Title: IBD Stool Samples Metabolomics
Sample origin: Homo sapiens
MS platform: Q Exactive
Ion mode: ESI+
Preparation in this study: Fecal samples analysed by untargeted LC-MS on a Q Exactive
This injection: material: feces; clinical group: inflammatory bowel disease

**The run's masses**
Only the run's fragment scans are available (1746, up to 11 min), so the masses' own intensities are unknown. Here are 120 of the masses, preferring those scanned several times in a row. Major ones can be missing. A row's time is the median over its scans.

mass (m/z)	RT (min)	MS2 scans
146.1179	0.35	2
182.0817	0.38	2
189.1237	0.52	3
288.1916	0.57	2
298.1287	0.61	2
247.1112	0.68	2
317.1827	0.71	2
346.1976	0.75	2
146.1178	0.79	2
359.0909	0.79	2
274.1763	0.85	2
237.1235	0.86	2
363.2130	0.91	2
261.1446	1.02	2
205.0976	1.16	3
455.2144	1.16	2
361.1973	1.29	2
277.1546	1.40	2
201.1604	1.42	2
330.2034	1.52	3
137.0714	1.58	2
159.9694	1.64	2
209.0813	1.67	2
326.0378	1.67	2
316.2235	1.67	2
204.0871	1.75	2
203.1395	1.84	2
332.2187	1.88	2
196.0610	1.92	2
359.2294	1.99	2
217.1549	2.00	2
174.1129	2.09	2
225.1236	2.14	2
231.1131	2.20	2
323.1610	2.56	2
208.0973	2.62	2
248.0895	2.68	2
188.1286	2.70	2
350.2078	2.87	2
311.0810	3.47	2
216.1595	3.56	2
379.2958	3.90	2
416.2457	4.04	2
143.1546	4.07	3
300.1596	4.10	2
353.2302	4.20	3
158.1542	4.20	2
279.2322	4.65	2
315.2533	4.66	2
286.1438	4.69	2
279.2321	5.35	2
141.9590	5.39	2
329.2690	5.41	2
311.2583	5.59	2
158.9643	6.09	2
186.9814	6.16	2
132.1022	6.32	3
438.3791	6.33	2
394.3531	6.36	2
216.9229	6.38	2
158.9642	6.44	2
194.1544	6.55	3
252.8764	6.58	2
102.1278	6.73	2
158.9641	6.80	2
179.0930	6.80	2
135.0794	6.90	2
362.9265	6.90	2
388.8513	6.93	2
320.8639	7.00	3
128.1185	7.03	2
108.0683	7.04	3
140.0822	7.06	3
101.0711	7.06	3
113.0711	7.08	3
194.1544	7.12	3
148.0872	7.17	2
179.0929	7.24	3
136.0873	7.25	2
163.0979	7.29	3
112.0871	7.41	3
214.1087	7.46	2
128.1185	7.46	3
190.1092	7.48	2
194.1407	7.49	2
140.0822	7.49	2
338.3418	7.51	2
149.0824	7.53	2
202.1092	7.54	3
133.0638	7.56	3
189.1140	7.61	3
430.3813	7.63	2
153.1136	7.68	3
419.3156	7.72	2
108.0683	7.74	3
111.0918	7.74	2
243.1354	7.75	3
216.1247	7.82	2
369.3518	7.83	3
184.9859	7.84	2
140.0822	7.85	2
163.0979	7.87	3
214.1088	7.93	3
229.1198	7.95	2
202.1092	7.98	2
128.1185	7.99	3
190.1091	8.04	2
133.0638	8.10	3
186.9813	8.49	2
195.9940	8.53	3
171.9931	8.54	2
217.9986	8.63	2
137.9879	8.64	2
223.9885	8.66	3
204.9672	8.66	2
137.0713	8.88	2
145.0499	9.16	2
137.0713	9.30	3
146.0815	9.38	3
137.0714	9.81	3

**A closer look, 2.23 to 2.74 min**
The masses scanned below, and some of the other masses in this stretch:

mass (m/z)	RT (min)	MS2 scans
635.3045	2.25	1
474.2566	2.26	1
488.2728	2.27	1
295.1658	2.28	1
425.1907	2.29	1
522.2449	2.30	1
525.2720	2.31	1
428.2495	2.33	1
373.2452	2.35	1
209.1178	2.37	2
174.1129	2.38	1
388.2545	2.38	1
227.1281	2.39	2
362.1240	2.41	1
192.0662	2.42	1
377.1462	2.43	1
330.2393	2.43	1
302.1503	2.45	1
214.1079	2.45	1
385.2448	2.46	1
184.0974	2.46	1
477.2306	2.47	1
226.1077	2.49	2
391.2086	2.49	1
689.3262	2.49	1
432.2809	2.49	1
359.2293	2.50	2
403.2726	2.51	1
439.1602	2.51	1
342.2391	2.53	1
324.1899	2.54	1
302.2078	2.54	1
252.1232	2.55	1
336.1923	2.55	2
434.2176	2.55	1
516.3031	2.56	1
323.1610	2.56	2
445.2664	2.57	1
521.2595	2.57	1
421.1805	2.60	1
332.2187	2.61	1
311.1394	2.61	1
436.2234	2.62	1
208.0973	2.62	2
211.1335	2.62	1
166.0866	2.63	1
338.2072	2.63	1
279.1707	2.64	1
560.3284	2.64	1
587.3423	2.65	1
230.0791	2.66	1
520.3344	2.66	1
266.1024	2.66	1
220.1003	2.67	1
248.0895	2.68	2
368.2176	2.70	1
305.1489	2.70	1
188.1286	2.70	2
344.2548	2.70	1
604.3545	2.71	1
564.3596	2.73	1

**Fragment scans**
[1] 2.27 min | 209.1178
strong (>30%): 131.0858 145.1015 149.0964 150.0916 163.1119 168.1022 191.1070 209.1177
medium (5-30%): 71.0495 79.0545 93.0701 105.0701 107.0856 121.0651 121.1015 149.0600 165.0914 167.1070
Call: The ion is C12H17O3+.
Peaks:
209.1177 C12H17O3+ precursor
191.1070 C12H15O2+ (H2O lost)
167.1070 C10H15O2+ (C2H2O lost)
165.0914 C10H13O2+ (C2H4O lost)
163.1119 C11H15O+ (CH2O2 lost)
149.0964 C10H13O+ (C2H4O2 lost)
149.0600 C9H9O2+ (C3H8O lost)
145.1015 C11H13+ (CH2O2 + H2O lost)
131.0858 C10H11+ (C2H6O3 lost)
121.1015 C9H13+ (C3H4O3 lost)
121.0651 C8H9O+ (C4H8O2 lost)
107.0856 C8H11+
105.0701 C8H9+
93.0701 C7H9+
79.0545 C6H7+
71.0495 C4H7O+

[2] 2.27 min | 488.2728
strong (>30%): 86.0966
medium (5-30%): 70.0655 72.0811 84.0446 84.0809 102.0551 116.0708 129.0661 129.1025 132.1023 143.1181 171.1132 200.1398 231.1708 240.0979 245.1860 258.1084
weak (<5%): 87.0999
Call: The ion is C21H38N5O8+.
Peaks:
258.1084 C10H16N3O5+
245.1860 C12H25N2O3+
240.0979 C10H14N3O4+
231.1708 C11H23N2O3+
200.1398 C9H18N3O2+
171.1132 C8H15N2O2+
143.1181 C7H15N2O+
132.1023 C6H14NO2+
129.1025 C6H13N2O+
129.0661 C5H9N2O2+
116.0708 C5H10NO2+
102.0551 C4H8NO2+
86.0966 C5H12N+
84.0809 C5H10N+
84.0446 C4H6NO+
72.0811 C4H10N+
70.0655 C4H8N+

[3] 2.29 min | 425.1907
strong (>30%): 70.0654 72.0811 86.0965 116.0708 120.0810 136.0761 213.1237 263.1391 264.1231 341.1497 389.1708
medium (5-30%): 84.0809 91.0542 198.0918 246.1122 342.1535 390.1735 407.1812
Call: C20H29N2O8+; most likely C20H28N2O8 as [M+H]+. No structure assigned. Likely class: Carboxylic acids and derivatives.
Peaks:
407.1812 C20H27N2O7+ (H2O lost)
389.1708 C20H25N2O6+ (2 H2O lost)
341.1497 C19H21N2O4+
264.1231 C14H18NO4+
263.1391 C14H19N2O3+
246.1122 C14H16NO3+
213.1237 C10H17N2O3+
198.0918 C13H12NO+
136.0761 C8H10NO+
120.0810 C8H10N+
116.0708 C5H10NO2+
91.0542 C7H7+
86.0965 C5H12N+
84.0809 C5H10N+
72.0811 C4H10N+
70.0654 C4H8N+
Structure candidates for C20H28N2O8 [M+H]+, most likely first:
O=C(CNC(Cc1ccccc1)C(=O)N1CCCC1C(=O)O)C(O)C(O)C(O)CO (in silico): 0.12
O=C(O)C1CCCN1C(=O)C(Cc1ccccc1)NCC1(O)OC(CO)C(O)C1O (in silico): 0.04
not listed: 0.84

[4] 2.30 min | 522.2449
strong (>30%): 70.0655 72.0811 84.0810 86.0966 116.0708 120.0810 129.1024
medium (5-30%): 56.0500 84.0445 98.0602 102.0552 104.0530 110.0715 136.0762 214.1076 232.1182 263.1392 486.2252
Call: Best ion formula, uncertain: C25H36N3O9+.
Peaks:
486.2252 C25H32N3O7+ (2 H2O lost)
263.1392 C14H19N2O3+
232.1182 C10H18NO5+
214.1076 C10H16NO4+
136.0762 C8H10NO+
129.1024 C6H13N2O+
120.0810 C8H10N+
116.0708 C5H10NO2+
110.0715 C5H8N3+
102.0552 C4H8NO2+
98.0602 C5H8NO+
86.0966 C5H12N+
84.0810 C5H10N+
84.0445 C4H6NO+
72.0811 C4H10N+
70.0655 C4H8N+
56.0500 C3H6N+

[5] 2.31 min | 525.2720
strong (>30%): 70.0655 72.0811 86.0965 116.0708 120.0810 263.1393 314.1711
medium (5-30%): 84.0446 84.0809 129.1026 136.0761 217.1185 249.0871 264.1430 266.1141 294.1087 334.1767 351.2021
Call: The ion at 263.1393 would be the monomer if this is a proton-bound dimer. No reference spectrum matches. Formula: undetermined. Low-mass fragments fit 136.0761 C8H10NO+, 129.1026 C6H13N2O+, 120.0810 C8H10N+, 116.0708 C5H10NO2+, 86.0965 C5H12N+, 84.0809 C5H10N+, 84.0446 C4H6NO+, 72.0811 C4H10N+, 70.0655 C4H8N+. Commonly read as 120.0810 (phenylalanine immonium), 86.0965 (leucine or isoleucine immonium), 84.0809 (lysine or pipecolate immonium), though other structures fit.

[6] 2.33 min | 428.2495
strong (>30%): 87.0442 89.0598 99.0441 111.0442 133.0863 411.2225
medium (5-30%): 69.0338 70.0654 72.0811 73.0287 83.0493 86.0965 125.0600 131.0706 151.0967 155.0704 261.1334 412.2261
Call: The ion is C18H38NO10+.
Peaks:
411.2225 C18H35O10+ (NH3 lost)
155.0704 C8H11O3+
151.0967 C6H15O4+
133.0863 C6H13O3+
131.0706 C6H11O3+
125.0600 C7H9O2+
111.0442 C6H7O2+
99.0441 C5H7O2+
89.0598 C4H9O2+
87.0442 C4H7O2+
83.0493 C5H7O+
73.0287 C3H5O2+
69.0338 C4H5O+

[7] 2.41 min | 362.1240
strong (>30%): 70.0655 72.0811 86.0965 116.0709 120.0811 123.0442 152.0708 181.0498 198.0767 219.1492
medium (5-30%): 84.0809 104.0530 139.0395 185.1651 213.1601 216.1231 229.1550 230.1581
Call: C18H20NO7+; most likely C18H19NO7 as [M+H]+. No structure assigned.
Peaks:
198.0767 C9H12NO4+
181.0498 C9H9O4+
152.0708 C8H10NO2+
139.0395 C7H7O3+
123.0442 C7H7O2+
120.0811 C8H10N+
116.0709 C5H10NO2+
86.0965 C5H12N+
84.0809 C5H10N+
72.0811 C4H10N+
70.0655 C4H8N+
Structure candidates for C18H19NO7 [M+H]+, most likely first:
O=C(CCc1ccc(O)c(O)c1)NC(Cc1ccc(O)c(O)c1)C(=O)O: 0.46
O=C(CCc1ccc(O)c(O)c1)OC(=O)C(Cc1ccc(O)cc1)NO: 0.04
not listed: 0.50

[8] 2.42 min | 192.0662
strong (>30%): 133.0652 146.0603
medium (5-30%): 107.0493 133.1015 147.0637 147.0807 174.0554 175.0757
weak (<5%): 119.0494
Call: The ion is C10H10NO3+.
Peaks:
174.0554 C10H8NO2+ (H2O lost)
146.0603 C9H8NO+ (CH2O2 lost)
133.0652 C9H9O+ (CHNO2 lost)
119.0494 C8H7O+ (C2H3NO2 lost)
107.0493 C7H7O+ (C3H3NO2 lost)

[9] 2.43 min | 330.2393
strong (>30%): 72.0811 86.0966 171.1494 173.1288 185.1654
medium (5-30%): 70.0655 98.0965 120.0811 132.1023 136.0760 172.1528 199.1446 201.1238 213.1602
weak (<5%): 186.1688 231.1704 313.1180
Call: C16H32N3O4+; most likely C16H31N3O4 as [M+H]+. No structure assigned.
Peaks:
231.1704 C11H23N2O3+ (C5H9NO lost)
213.1602 C11H21N2O2+
201.1238 C9H17N2O3+
199.1446 C10H19N2O2+
185.1654 C10H21N2O+
173.1288 C8H17N2O2+
171.1494 C9H19N2O+
136.0760 C8H10NO+
132.1023 C6H14NO2+
120.0811 C8H10N+
98.0965 C6H12N+
86.0966 C5H12N+
72.0811 C4H10N+
70.0655 C4H8N+

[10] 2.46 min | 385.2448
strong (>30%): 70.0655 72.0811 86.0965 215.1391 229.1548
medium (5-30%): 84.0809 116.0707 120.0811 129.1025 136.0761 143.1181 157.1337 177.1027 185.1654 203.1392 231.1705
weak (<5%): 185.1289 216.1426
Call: C18H33N4O5+; most likely C18H32N4O5 as [M+H]+. No structure assigned. Likely class: Polypeptides.
Peaks:
231.1705 C11H23N2O3+
229.1548 C11H21N2O3+
215.1391 C10H19N2O3+
203.1392 C9H19N2O3+
185.1654 C10H21N2O+
185.1289 C9H17N2O2+
177.1027 C10H13N2O+
157.1337 C8H17N2O+
143.1181 C7H15N2O+
136.0761 C8H10NO+
129.1025 C6H13N2O+
120.0811 C8H10N+
116.0707 C5H10NO2+
86.0965 C5H12N+
84.0809 C5H10N+
72.0811 C4H10N+
70.0655 C4H8N+

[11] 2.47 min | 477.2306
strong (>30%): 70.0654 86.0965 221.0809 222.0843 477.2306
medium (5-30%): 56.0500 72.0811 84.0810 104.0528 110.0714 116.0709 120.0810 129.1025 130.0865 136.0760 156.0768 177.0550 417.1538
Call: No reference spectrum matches. Formula: undetermined. Low-mass fragments fit 156.0768 C6H10N3O2+, 136.0760 C8H10NO+, 130.0865 C6H12NO2+, 129.1025 C6H13N2O+, 120.0810 C8H10N+, 116.0709 C5H10NO2+, 110.0714 C5H8N3+, 86.0965 C5H12N+, 84.0810 C5H10N+, 72.0811 C4H10N+, 70.0654 C4H8N+, 56.0500 C3H6N+. Commonly read as 120.0810 (phenylalanine immonium), 86.0965 (leucine or isoleucine immonium), 84.0810 (lysine or pipecolate immonium), though other structures fit.

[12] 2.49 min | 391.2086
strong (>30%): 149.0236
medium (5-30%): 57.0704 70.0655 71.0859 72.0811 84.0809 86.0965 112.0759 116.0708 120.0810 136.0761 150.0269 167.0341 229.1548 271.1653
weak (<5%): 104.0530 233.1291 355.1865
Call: C17H31N2O8+; most likely C17H30N2O8 as [M+H]+. No structure assigned. This scan alone may not settle the call.
Peaks:
355.1865 C17H27N2O6+ (2 H2O lost)
271.1653 C13H23N2O4+
229.1548 C11H21N2O3+
167.0341 C8H7O4+
149.0236 C8H5O3+
136.0761 C8H10NO+
120.0810 C8H10N+
116.0708 C5H10NO2+
112.0759 C6H10NO+
86.0965 C5H12N+
84.0809 C5H10N+
72.0811 C4H10N+
71.0859 C5H11+
70.0655 C4H8N+
57.0704 C4H9+

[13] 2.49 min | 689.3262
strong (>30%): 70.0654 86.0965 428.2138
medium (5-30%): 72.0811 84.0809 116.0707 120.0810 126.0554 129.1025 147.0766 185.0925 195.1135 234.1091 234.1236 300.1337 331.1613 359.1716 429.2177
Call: C31H45N8O10+; most likely C31H44N8O10 as [M+H]+. No structure assigned.
Peaks:
428.2138 C18H30N5O7+
300.1337 C14H16N6O2+•
234.1236 C12H16N3O2+
234.1091 C8H16N3O5+
195.1135 C10H15N2O2+
185.0925 C8H13N2O3+
147.0766 C5H11N2O3+
129.1025 C6H13N2O+
126.0554 C6H8NO2+
120.0810 C8H10N+
116.0707 C5H10NO2+
86.0965 C5H12N+
84.0809 C5H10N+
72.0811 C4H10N+
70.0654 C4H8N+

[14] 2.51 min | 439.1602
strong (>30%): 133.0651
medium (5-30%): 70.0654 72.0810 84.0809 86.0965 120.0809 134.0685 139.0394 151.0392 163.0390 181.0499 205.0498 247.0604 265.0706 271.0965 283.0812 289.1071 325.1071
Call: C21H27O10+; most likely C21H26O10 as [M+H]+. No structure assigned.
Peaks:
325.1071 C19H17O5+
289.1071 C16H17O5+
283.0812 C13H15O7+
271.0965 C16H15O4+
265.0706 C13H13O6+
247.0604 C13H11O5+
205.0498 C11H9O4+
181.0499 C9H9O4+
163.0390 C9H7O3+
151.0392 C8H7O3+
139.0394 C7H7O3+
133.0651 C9H9O+
Structure candidates for C21H26O10 [M+H]+, most likely first:
OCC1OC(c2c(O)cc(O)c(CC(O)Cc3cccc(O)c3)c2O)C(O)C(O)C1O (in silico): 0.15
not listed: 0.85

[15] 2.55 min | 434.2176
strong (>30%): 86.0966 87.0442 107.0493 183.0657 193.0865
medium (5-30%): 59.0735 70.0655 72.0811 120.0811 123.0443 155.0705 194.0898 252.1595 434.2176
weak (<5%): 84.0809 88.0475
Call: Best ion formula, uncertain: C23H32NO7+.
Peaks:
434.2176 C23H32NO7+ precursor
252.1595 C14H22NO3+
193.0865 C11H13O3+
183.0657 C9H11O4+
155.0705 C8H11O3+
123.0443 C7H7O2+
120.0811 C8H10N+
107.0493 C7H7O+
87.0442 C4H7O2+
86.0966 C5H12N+
84.0809 C5H10N+
72.0811 C4H10N+
70.0655 C4H8N+

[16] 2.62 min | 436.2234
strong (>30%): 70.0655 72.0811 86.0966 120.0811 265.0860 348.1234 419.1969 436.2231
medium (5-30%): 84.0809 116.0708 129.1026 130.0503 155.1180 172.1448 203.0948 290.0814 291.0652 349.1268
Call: C25H30N3O4+; most likely C25H29N3O4 as [M+H]+. No structure assigned. This scan alone may not settle the call.
Peaks:
436.2231 C25H30N3O4+ precursor
419.1969 C25H27N2O4+ (NH3 lost)
348.1234 C21H18NO4+ (C4H12N2 lost)
291.0652 C18H11O4+
290.0814 C18H12NO3+
265.0860 C17H13O3+
203.0948 C12H13NO2+•
172.1448 C8H18N3O+
155.1180 C8H15N2O+
130.0503 C5H8NO3+
129.1026 C6H13N2O+
120.0811 C8H10N+
116.0708 C5H10NO2+
86.0966 C5H12N+
84.0809 C5H10N+
72.0811 C4H10N+
70.0655 C4H8N+
Structure candidates for C25H29N3O4 [M+H]+, most likely first:
Cadabicine, O=C1C=Cc2ccc(O)c(c2)Oc2ccc(cc2)C=CC(=O)NCCCNCCCCN1: 0.23
O=C1C=Cc2ccc(cc2)Oc2cc(ccc2O)C=CC(=O)NCCCNCCCCN1 (in silico): 0.05
not listed: 0.72

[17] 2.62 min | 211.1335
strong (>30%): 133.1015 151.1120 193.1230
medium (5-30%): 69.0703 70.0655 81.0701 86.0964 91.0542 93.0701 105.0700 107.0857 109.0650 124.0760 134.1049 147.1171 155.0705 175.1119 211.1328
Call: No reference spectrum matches. Formula: undetermined. Precursor loses H2O to 193.1230, C4H8 to 155.0705, C2H4O2 to 151.1120, CH2O2 + H2O to 147.1171. Low-mass fragments fit 155.0705 C8H11O3+, 151.1120 C10H15O+, 147.1171 C11H15+, 133.1015 C10H13+, 109.0650 C7H9O+, 107.0857 C8H11+, 105.0700 C8H9+, 93.0701 C7H9+, 91.0542 C7H7+, 86.0964 C5H12N+, 81.0701 C6H9+, 69.0703 C5H9+.

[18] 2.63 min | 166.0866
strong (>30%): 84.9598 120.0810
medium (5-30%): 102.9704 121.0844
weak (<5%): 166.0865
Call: [M+H]+ of C9H11NO2, probably Phenylalanine, NC(Cc1ccccc1)C(=O)O.
Peaks:
166.0865 C9H12NO2+ precursor
120.0810 C8H10N+ phenylalanine immonium
Structure candidates for C9H11NO2 [M+H]+, most likely first:
Phenylalanine, NC(Cc1ccccc1)C(=O)O: 0.83
not listed: 0.17

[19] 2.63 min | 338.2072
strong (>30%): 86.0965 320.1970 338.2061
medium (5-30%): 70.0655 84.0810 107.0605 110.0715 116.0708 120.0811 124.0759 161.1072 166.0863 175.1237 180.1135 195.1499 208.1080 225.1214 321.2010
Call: Best ion formula, uncertain: C17H28N3O4+.
Peaks:
338.2061 C17H28N3O4+ precursor
320.1970 C17H26N3O3+ (H2O lost)
208.1080 C10H14N3O2+
195.1499 C11H19N2O+
180.1135 C9H14N3O+
175.1237 C11H15N2+
166.0863 C9H12NO2+
161.1072 C10H13N2+
124.0759 C7H10NO+
120.0811 C8H10N+
116.0708 C5H10NO2+
110.0715 C5H8N3+
107.0605 C6H7N2+
86.0965 C5H12N+
84.0810 C5H10N+
70.0655 C4H8N+

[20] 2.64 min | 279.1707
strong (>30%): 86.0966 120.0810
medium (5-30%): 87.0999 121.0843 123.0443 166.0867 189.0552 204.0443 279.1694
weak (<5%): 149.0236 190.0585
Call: [M+H]+ of C15H22N2O3. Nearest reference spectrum H-Leu-Phe-OH, CC(C)CC(N)C(=O)NC(Cc1ccccc1)C(=O)O; the fit is partial, so an isomer is as likely. Ambiguous: H-Phe-Leu-OH (CC(C)CC(NC(=O)C(N)Cc1ccccc1)C(=O)O) fits too.
Peaks:
279.1694 C15H23N2O3+ precursor
166.0867 C9H12NO2+
149.0236 C8H5O3+
120.0810 C8H10N+
86.0966 C5H12N+

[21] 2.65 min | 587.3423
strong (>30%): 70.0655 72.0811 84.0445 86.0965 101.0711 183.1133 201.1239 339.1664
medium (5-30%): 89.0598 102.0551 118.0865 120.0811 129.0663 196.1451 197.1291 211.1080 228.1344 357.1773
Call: C26H47N6O9+; most likely C26H46N6O9 as [M+H]+. No structure assigned.
Peaks:
357.1773 C15H25N4O6+
228.1344 C10H18N3O3+
211.1080 C10H15N2O3+
201.1239 C9H17N2O3+
197.1291 C10H17N2O2+
196.1451 C10H18N3O+
183.1133 C9H15N2O2+
129.0663 C5H9N2O2+
120.0811 C8H10N+
118.0865 C5H12NO2+
102.0551 C4H8NO2+
101.0711 C4H9N2O+
89.0598 C4H9O2+
86.0965 C5H12N+
84.0445 C4H6NO+
72.0811 C4H10N+
70.0655 C4H8N+

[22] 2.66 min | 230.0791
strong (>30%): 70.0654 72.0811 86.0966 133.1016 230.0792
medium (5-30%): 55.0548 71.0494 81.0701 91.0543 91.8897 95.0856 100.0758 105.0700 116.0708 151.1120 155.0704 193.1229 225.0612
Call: The ion is C11H13NNaO3+. This ion alone may not settle the call.
Peaks:
230.0792 C11H13NNaO3+ precursor
155.0704 C8H11O3+ (C3H2NNa lost)
133.1016 C10H13+ (CNNaO3 lost)
116.0708 C5H10NO2+
105.0700 C8H9+
100.0758 C5H10NO+
95.0856 C7H11+
91.0543 C7H7+
81.0701 C6H9+
72.0811 C4H10N+
71.0494 C4H7O+
70.0654 C4H8N+
55.0548 C4H7+

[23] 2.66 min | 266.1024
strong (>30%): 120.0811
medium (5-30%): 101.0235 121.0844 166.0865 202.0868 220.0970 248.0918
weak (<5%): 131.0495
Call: [M+H]+ of C13H15NO5, probably N-succinyl-phenylalanine, O=C(O)CCC(=O)NC(Cc1ccccc1)C(=O)O. Likely class: Carboxylic acids and derivatives.
Peaks:
248.0918 C13H14NO4+ (H2O lost)
220.0970 C12H14NO3+ (CH2O2 lost)
202.0868 C12H12NO2+ (CH2O2 + H2O lost)
166.0865 C9H12NO2+
131.0495 C9H7O+
120.0811 C8H10N+ phenylalanine immonium
101.0235 C4H5O3+
Structure candidates for C13H15NO5 [M+H]+, most likely first:
N-succinyl-phenylalanine, O=C(O)CCC(=O)NC(Cc1ccccc1)C(=O)O: 0.74
not listed: 0.26

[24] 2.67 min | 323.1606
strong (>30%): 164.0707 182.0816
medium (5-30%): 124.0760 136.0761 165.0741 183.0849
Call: Best ion formula, uncertain: C16H23N2O5+.
Peaks:
182.0816 C9H12NO3+
164.0707 C9H10NO2+
136.0761 C8H10NO+
124.0760 C7H10NO+

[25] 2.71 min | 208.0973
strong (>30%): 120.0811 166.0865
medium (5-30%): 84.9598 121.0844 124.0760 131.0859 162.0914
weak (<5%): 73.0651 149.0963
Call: C11H13NO3, [M+H]+: N-acetylphenylalanine or an isomer (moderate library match). CC(=O)NC(Cc1ccccc1)C(=O)O.
Peaks:
166.0865 C9H12NO2+ (C2H2O lost)
162.0914 C10H12NO+ (CH2O2 lost)
120.0811 C8H10N+ (C3H4O3 lost)

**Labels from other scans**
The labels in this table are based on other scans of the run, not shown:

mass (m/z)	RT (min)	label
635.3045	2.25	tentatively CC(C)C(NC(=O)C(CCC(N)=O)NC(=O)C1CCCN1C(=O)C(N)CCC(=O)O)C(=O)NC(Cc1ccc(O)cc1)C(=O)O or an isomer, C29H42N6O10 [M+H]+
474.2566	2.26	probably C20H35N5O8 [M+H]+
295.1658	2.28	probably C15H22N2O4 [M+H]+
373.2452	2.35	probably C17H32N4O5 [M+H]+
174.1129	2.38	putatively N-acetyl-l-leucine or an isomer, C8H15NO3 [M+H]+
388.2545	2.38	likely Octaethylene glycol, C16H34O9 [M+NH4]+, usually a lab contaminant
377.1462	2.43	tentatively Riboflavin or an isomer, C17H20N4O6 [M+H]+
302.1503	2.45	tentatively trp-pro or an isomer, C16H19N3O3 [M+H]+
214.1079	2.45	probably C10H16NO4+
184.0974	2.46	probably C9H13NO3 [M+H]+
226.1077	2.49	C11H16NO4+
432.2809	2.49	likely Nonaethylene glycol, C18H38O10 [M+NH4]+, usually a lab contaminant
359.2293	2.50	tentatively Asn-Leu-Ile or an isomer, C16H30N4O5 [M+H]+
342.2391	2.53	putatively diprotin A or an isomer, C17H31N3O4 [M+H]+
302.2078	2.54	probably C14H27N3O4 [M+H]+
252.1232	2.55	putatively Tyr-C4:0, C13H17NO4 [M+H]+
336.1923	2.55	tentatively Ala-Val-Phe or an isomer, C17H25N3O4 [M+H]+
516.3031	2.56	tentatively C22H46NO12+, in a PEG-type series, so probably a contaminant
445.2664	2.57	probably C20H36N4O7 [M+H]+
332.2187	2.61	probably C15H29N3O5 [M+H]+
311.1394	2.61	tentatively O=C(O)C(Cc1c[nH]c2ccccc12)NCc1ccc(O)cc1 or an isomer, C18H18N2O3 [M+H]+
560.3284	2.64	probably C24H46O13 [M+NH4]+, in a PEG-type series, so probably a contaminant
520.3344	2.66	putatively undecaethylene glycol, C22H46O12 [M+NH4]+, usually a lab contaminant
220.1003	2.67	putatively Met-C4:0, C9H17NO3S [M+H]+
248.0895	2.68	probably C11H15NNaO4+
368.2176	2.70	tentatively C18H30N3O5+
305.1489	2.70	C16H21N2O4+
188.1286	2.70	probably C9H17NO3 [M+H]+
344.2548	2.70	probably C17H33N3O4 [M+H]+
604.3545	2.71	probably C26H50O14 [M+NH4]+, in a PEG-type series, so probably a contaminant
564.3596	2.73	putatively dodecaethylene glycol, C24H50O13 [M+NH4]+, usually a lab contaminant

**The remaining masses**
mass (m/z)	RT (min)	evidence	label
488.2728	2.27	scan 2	C21H38N5O8+
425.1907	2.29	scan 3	probably C20H28N2O8 [M+H]+
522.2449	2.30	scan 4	tentatively C25H36N3O9+
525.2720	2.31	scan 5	unknown
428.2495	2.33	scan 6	C18H38NO10+, in a PEG-type series, so probably a contaminant
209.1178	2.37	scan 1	C12H17O3+
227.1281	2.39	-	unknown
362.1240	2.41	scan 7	probably C18H19NO7 [M+H]+
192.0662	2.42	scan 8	C10H10NO3+
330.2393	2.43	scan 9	probably C16H31N3O4 [M+H]+
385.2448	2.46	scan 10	probably C18H32N4O5 [M+H]+
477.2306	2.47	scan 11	unknown
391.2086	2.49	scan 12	probably C17H30N2O8 [M+H]+
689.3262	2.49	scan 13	probably C31H44N8O10 [M+H]+
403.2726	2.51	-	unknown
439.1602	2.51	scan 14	probably C21H26O10 [M+H]+
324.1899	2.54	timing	probably [M+Na]+ of the molecule that gives 302.2078 (C14H27N3O4)
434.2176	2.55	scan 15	tentatively C23H32NO7+
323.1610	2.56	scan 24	tentatively C16H23N2O5+
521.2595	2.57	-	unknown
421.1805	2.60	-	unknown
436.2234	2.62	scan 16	probably C25H29N3O4 [M+H]+
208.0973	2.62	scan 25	tentatively N-acetylphenylalanine or an isomer, C11H13NO3 [M+H]+
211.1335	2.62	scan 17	unknown
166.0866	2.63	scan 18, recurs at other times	likely Phenylalanine, C9H11NO2 [M+H]+ (perhaps background, or a peak's tail)
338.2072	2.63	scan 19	tentatively C17H28N3O4+
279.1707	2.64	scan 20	tentatively H-Leu-Phe-OH or an isomer, C15H22N2O3 [M+H]+
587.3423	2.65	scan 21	probably C26H46N6O9 [M+H]+
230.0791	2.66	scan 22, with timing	probably [M+Na]+ of the molecule that gives 208.0973 (tentatively N-acetylphenylalanine or an isomer)
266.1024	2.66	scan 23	likely N-succinyl-phenylalanine, C13H15NO5 [M+H]+

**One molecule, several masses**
- At 2.54 min, 2 masses probably come from one molecule, C14H27N3O4: 302.2078 [M+H]+ and 324.1899 [M+Na]+.
- At 2.62 min, 2 masses probably come from one molecule, tentatively N-acetylphenylalanine or an isomer (C11H13NO3): 208.0973 [M+H]+ and 230.0791 [M+Na]+.